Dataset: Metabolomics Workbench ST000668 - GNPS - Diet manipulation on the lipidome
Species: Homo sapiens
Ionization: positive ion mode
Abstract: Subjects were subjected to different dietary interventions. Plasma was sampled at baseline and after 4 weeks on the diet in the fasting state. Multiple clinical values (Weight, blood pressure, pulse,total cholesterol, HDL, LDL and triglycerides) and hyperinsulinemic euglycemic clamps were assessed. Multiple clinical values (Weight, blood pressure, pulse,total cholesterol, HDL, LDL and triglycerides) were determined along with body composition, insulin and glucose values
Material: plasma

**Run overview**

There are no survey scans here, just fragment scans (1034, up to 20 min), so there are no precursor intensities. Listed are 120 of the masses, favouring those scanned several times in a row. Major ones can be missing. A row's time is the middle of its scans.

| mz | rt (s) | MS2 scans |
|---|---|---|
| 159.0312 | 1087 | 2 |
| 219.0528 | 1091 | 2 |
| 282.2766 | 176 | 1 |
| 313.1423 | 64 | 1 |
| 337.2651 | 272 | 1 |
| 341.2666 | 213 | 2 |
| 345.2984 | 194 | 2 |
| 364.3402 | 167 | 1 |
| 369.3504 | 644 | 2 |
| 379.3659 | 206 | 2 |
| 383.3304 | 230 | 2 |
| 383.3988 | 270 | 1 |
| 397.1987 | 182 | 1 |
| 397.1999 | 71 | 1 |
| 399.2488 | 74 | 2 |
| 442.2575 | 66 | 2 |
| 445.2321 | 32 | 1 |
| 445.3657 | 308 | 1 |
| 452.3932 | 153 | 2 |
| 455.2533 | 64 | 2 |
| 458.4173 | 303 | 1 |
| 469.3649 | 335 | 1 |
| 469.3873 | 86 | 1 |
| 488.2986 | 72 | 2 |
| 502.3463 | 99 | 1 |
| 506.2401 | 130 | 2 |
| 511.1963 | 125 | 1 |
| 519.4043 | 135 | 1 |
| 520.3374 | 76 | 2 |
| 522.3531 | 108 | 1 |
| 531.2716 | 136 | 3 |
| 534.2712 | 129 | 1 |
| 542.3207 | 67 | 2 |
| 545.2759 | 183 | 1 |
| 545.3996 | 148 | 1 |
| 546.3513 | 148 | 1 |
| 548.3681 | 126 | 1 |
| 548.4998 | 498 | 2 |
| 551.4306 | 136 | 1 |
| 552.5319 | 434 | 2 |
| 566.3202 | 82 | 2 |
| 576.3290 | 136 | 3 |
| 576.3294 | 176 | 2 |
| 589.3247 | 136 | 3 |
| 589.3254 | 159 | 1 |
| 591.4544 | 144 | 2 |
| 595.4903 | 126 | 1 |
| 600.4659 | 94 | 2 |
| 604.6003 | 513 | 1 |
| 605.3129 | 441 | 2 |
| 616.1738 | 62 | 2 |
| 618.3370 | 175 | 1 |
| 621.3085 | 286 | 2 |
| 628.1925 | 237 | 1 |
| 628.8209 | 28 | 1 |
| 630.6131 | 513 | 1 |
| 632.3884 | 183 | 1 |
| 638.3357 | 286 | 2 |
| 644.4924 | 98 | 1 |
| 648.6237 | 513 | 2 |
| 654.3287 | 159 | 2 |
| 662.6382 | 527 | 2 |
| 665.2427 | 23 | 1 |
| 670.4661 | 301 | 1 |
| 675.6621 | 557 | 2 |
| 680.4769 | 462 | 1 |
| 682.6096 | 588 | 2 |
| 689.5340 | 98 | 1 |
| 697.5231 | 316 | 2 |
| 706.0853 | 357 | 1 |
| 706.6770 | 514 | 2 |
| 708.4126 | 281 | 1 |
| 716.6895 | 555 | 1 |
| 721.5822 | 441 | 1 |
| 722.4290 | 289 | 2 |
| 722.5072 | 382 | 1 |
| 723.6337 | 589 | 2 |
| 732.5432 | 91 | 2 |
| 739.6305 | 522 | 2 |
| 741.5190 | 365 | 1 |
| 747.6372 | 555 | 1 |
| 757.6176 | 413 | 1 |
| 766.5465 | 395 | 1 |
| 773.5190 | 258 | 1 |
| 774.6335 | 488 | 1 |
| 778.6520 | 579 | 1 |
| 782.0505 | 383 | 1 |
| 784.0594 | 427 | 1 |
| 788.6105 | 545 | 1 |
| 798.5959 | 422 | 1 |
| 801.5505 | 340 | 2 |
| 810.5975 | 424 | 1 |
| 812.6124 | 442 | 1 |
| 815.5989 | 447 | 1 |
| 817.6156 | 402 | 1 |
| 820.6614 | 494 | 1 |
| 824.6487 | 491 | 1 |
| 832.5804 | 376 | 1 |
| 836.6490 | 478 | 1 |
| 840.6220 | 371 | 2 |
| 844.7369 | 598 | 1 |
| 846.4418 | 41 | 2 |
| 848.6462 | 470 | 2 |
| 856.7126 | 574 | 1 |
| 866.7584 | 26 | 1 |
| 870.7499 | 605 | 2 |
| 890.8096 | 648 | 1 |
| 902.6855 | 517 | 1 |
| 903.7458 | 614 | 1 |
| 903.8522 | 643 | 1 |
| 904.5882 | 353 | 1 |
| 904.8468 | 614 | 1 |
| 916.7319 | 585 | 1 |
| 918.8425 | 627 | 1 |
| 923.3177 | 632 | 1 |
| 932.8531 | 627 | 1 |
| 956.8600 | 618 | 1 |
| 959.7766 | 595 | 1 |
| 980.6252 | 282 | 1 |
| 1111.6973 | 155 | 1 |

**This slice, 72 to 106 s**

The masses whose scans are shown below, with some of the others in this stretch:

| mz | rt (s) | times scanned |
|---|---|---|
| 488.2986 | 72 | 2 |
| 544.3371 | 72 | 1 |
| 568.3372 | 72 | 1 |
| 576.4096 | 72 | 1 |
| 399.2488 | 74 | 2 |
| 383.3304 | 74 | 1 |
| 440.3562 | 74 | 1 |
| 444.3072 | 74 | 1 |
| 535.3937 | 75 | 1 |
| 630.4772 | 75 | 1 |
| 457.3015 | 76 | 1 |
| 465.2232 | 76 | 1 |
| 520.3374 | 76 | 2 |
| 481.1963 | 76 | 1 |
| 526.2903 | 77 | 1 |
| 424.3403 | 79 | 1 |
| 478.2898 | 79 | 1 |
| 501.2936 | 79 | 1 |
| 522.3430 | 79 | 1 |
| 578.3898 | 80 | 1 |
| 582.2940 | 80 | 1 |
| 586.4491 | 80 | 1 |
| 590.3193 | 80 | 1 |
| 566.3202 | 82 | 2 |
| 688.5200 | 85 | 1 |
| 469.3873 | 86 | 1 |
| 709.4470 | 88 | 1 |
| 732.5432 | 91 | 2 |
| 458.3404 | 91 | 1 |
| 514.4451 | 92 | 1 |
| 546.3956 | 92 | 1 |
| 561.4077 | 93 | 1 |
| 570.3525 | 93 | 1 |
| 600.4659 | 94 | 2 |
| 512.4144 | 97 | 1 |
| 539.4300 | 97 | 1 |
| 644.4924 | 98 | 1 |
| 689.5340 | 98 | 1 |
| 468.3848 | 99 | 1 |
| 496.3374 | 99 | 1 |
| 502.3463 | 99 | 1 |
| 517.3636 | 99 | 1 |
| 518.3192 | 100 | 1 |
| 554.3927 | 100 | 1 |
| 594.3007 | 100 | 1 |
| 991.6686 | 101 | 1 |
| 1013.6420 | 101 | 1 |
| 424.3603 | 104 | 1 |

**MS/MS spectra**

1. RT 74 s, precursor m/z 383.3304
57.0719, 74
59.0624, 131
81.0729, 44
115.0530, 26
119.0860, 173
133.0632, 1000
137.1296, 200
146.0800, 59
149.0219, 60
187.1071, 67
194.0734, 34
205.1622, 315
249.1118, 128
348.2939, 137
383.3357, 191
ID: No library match. Formula: undetermined. Neutral losses: H2O + NH3 to 348.2939. Small ions: 146.0800 C6H12NO3+, 119.0860 C9H11+.

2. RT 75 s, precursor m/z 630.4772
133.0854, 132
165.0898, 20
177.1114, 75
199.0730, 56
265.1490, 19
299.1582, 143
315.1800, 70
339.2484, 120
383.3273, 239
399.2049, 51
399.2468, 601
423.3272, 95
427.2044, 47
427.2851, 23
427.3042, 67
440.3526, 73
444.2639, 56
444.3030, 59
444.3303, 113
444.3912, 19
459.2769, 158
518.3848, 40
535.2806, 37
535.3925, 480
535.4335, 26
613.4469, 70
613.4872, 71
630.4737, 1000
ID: Best ion formula, uncertain: C31H68NO11+. This spectrum alone may not be enough to confirm it.
Assigned peaks: 133.0854 = C6H13O3+; 177.1114 = C8H17O4+; 315.1800 = C16H27O6+; 423.3272 = C22H47O7+; 459.2769 = C20H43O11+ (C11H25N lost); 613.4469 = C31H65O11+ (NH3 lost); 630.4737 = precursor

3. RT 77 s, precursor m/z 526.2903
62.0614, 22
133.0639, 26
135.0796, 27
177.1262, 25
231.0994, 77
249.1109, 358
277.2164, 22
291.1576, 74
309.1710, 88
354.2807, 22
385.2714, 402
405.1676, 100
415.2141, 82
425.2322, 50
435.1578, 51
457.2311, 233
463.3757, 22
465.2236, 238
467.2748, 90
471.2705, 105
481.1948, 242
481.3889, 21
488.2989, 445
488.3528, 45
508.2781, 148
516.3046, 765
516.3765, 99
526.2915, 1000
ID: [M+H]+ of LPE 22:6, C27H44NO7P (rule-based lipid annotation).
Assigned peaks: 249.1109 = C14H17O4+; 291.1576 = C17H23O4+; 457.2311 = C23H38O7P+ (C4H7N lost); 508.2781 = C27H43NO6P+ (H2O lost); 526.2915 = precursor

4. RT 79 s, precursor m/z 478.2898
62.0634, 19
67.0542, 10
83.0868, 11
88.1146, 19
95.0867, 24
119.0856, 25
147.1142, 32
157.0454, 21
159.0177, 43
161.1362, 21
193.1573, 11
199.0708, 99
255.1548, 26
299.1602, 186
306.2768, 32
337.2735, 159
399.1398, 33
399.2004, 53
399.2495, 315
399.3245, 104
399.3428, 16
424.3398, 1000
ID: Composition C23H45NO7P+; not identified further. This scan alone may not settle the call. Much of the strong signal is not assigned to this ion.

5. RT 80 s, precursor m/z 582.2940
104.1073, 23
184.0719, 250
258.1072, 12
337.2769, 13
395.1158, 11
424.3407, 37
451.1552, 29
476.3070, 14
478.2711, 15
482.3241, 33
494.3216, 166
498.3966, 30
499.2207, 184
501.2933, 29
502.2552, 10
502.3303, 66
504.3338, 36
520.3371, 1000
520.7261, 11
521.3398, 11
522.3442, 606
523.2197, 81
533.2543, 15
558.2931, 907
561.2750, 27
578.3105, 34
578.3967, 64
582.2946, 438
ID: Best ion formula, uncertain: C28H50KNO7P+. Another ion of the same compound would help confirm this.

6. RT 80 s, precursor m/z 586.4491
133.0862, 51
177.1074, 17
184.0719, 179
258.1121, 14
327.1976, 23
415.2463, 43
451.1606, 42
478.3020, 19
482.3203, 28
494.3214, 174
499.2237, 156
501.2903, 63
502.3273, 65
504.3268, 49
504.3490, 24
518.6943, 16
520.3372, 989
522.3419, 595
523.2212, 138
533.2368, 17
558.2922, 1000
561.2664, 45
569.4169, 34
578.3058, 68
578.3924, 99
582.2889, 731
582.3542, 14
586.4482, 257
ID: Best ion formula, uncertain: C29H64NO10+. This scan alone may not settle the call. Much of the strong signal is not assigned to this ion.

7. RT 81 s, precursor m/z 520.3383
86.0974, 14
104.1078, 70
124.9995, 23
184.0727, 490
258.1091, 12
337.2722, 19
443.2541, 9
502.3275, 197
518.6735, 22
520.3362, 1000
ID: Lipid: LPC 18:2 (C26H50NO7P, [M+H]+). Double-bond position and branching are not determined.
Assigned peaks: 104.1078 = C5H14NO+; 124.9995 = C2H6O4P+; 184.0727 = C5H15NO4P+; 502.3275 = C26H49NO6P+ (H2O lost); 520.3362 = precursor

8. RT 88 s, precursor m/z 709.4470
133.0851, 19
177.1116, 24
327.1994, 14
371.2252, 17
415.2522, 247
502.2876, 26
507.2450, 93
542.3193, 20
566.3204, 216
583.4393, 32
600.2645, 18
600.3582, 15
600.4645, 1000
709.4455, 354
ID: Best ion formula, uncertain: C34H70KO12+. Another ion of the same compound would help confirm this.

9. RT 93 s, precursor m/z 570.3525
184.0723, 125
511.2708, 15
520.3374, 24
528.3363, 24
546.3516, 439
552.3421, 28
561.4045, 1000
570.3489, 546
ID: Best ion formula, uncertain: C30H53NO7P+.

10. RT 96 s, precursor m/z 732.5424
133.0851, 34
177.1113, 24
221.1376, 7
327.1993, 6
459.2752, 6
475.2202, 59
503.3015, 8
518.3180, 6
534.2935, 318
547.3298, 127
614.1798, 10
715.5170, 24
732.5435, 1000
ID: Likely formula C36H74O13 ([M+NH4]+, ion C36H78NO13+).

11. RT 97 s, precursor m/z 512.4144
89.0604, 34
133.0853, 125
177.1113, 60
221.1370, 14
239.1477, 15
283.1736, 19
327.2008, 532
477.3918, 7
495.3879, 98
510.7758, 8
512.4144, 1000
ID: Likely formula C26H54O8 ([M+NH4]+, ion C26H58NO8+).
Assigned peaks: 89.0604 = C4H9O2+; 133.0853 = C6H13O3+; 177.1113 = C8H17O4+; 327.2008 = C14H31O8+ (C12H27N lost); 495.3879 = C26H55O8+ (NH3 lost); 512.4144 = precursor
Ranked candidates for C26H54O8 [M+NH4]+: Dodecylheptaglycol, CCCCCCCCCCCCOCCOCCOCCOCCOCCOCCOCCO, p=18%; CCCCCCCCCCC(C)OCCOCCOCCOCCOCCOCCOCCO (in silico), p=7%; CCCCCCCC(CCCC)OCCOCCOCCOCCOCCOCCOCCO, p=6%; not listed, p=69%

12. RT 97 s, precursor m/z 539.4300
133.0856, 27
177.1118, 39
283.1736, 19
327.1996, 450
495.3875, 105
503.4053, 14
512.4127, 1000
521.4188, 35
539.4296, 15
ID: Best ion formula, uncertain: C32H59O6+. This scan alone may not settle the call. Much of the strong signal is not assigned to this ion.

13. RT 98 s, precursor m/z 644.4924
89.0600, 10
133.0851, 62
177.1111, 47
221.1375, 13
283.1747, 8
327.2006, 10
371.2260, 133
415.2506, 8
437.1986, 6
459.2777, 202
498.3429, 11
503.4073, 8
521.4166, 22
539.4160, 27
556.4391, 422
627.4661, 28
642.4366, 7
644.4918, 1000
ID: Likely formula C32H66O11 ([M+NH4]+, ion C32H70NO11+).
Assigned peaks: 133.0851 = C6H13O3+; 177.1111 = C8H17O4+; 371.2260 = C16H35O9+; 459.2777 = C20H43O11+ (C12H27N lost); 539.4160 = C28H59O9+ (C4H11NO2 lost); 627.4661 = C32H67O11+ (NH3 lost); 644.4918 = precursor
Ranked candidates for C32H66O11 [M+NH4]+: CCCCCCCCCCCCOCCOCCOCCOCCOCCOCCOCCOCCOCCOCCO, p=45%; not listed, p=55%

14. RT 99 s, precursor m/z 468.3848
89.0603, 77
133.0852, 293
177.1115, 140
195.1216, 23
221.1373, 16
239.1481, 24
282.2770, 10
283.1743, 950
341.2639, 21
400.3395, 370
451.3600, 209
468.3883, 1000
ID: Composition C24H54NO7+; not identified further.
Assigned peaks: 283.1743 = C12H27O7+ (C12H27N lost); 400.3395 = C23H46NO4+; 451.3600 = C24H51O7+ (NH3 lost); 468.3883 = precursor

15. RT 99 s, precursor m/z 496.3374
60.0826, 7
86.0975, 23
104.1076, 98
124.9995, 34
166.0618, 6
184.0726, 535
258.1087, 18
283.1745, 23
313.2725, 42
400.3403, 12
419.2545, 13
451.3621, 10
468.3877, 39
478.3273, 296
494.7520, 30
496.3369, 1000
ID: LPC 16:0, C24H50NO7P, [M+H]+; lysophosphatidylcholine by its class-specific fragments.
Assigned peaks: 104.1076 = C5H14NO+; 124.9995 = C2H6O4P+; 184.0726 = C5H15NO4P+; 313.2725 = C19H37O3+ (C5H14NO4P lost); 478.3273 = C24H49NO6P+ (H2O lost); 496.3369 = precursor

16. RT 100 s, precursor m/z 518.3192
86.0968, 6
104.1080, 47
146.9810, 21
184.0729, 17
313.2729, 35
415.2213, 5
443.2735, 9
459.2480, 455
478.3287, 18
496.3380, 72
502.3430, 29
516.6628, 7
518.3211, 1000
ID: Elutes with scan 15, and the two masses fit one molecule, C24H50NO7P, as [M+H]+ there and [M+Na]+ here. Tentatively the lipid LPC 16:0 (C24H50NO7P, [M+Na]+).
Assigned peaks: 104.1080 = C5H14NO+; 146.9810 = C2H5NaO4P+; 313.2729 = C19H37O3+; 459.2480 = C21H41NaO7P+ (C3H9N lost); 518.3211 = precursor

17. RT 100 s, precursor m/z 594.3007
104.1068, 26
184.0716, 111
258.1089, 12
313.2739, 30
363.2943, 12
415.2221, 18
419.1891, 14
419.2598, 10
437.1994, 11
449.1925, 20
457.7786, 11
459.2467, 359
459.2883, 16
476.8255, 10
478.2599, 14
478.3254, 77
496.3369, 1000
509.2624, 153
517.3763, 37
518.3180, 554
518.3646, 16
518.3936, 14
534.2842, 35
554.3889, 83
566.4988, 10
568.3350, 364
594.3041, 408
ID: Best ion formula, uncertain: C29H49NNaO8S+.
Assigned peaks: 184.0716 = C10H11NNaO+; 496.3369 = C29H47NNaO4+ (H2O4S lost); 594.3041 = precursor

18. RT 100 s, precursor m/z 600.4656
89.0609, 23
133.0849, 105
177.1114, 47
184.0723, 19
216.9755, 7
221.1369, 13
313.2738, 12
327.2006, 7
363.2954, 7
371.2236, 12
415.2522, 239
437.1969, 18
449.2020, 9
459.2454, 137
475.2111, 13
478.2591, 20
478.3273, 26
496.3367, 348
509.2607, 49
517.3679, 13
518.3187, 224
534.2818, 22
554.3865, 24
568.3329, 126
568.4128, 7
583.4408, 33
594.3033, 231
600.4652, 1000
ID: Composition C30H66NO10+; not identified further.

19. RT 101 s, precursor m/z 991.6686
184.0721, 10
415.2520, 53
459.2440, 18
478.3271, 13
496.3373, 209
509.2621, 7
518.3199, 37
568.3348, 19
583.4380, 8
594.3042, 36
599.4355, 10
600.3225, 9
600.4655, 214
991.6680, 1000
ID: Appears at about the same time as scan 15, and the two masses fit one molecule, C24H50NO7P, as [M+H]+ there and [2M+H]+ here. Tentatively the lipid LPC 16:0 (C24H50NO7P, [2M+H]+). Another ion of the same compound would help confirm this.
Assigned peaks: 184.0721 = C5H15NO4P+; 991.6680 = precursor

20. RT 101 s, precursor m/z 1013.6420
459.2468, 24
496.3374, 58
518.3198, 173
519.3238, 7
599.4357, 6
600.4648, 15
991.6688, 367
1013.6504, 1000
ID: Appears at about the same time as scan 15, and the two masses fit one molecule, C24H50NO7P, as [M+H]+ there and [2M+Na]+ here. So this ion is probably C48H100N2NaO14P2+.

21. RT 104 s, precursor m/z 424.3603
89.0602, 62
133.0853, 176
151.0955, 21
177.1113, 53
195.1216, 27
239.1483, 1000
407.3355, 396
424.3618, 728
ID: Likely Laureth-5, CCCCCCCCCCCCOCCOCCOCCOCCOCCO or a close isomer (C22H46O6, [M+NH4]+).
Assigned peaks: 239.1483 = C10H23O6+ (C12H27N lost); 407.3355 = C22H47O6+ (NH3 lost); 424.3618 = precursor

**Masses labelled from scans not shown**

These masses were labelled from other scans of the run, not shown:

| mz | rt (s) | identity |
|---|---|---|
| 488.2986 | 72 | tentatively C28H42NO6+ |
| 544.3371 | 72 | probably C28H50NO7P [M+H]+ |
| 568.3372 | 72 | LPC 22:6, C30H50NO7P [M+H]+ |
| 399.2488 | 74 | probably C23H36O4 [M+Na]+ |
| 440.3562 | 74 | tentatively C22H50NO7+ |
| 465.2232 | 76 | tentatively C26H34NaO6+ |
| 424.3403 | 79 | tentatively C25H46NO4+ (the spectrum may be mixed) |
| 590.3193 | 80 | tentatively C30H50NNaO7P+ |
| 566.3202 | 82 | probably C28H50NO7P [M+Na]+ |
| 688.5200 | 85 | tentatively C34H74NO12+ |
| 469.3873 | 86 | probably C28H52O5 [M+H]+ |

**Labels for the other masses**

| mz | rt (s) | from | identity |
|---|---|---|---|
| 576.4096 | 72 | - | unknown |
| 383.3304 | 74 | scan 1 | unknown |
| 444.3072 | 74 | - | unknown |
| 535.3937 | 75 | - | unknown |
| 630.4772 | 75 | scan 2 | tentatively C31H68NO11+ |
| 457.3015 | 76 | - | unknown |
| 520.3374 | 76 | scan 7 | LPC 18:2, C26H50NO7P [M+H]+ |
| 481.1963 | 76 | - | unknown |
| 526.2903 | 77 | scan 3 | LPE 22:6, C27H44NO7P [M+H]+ |
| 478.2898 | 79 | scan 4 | probably C23H45NO7P+ (the spectrum may be mixed) |
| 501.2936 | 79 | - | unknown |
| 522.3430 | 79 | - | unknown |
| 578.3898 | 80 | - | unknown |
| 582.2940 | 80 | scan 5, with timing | probably [M+K]+ of the molecule that gives 566.3202 (C28H50NO7P) |
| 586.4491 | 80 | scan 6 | tentatively C29H64NO10+ (the spectrum may be mixed) |
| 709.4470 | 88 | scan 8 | tentatively C34H70KO12+ |
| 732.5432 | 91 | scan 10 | probably C36H74O13 [M+NH4]+ |
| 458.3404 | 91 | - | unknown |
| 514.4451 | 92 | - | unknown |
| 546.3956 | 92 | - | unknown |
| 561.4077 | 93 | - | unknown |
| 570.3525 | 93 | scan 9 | tentatively C30H53NO7P+ |
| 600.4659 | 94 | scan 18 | probably C30H66NO10+ |
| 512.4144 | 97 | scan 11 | probably C26H54O8 [M+NH4]+ |
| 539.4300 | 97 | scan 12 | tentatively C32H59O6+ (the spectrum may be mixed) |
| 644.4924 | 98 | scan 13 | probably C32H66O11 [M+NH4]+ |
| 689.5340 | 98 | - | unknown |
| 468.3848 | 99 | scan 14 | C24H54NO7+ |
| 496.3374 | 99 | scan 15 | LPC 16:0, C24H50NO7P [M+H]+ |
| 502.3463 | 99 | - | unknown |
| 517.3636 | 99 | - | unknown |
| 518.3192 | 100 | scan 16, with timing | probably [M+Na]+ of the molecule that gives 496.3374 (LPC 16:0) |
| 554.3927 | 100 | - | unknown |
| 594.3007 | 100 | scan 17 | tentatively C29H49NNaO8S+ |
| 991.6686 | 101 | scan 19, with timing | probably [2M+H]+ of the molecule that gives 496.3374 (LPC 16:0) |
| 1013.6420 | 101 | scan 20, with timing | probably [2M+Na]+ of the molecule that gives 496.3374 (LPC 16:0) |
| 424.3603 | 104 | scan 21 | likely Laureth-5 or an isomer, C22H46O6 [M+NH4]+, usually a lab contaminant |

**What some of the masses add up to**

- At 82 s, 2 masses probably come from one molecule, C28H50NO7P: 566.3202 [M+Na]+ and 582.2940 [M+K]+.
- At 99 s, 4 masses probably come from one molecule, LPC 16:0 (C24H50NO7P): 496.3374 [M+H]+, 518.3192 [M+Na]+, 991.6686 [2M+H]+ and 1013.6420 [2M+Na]+.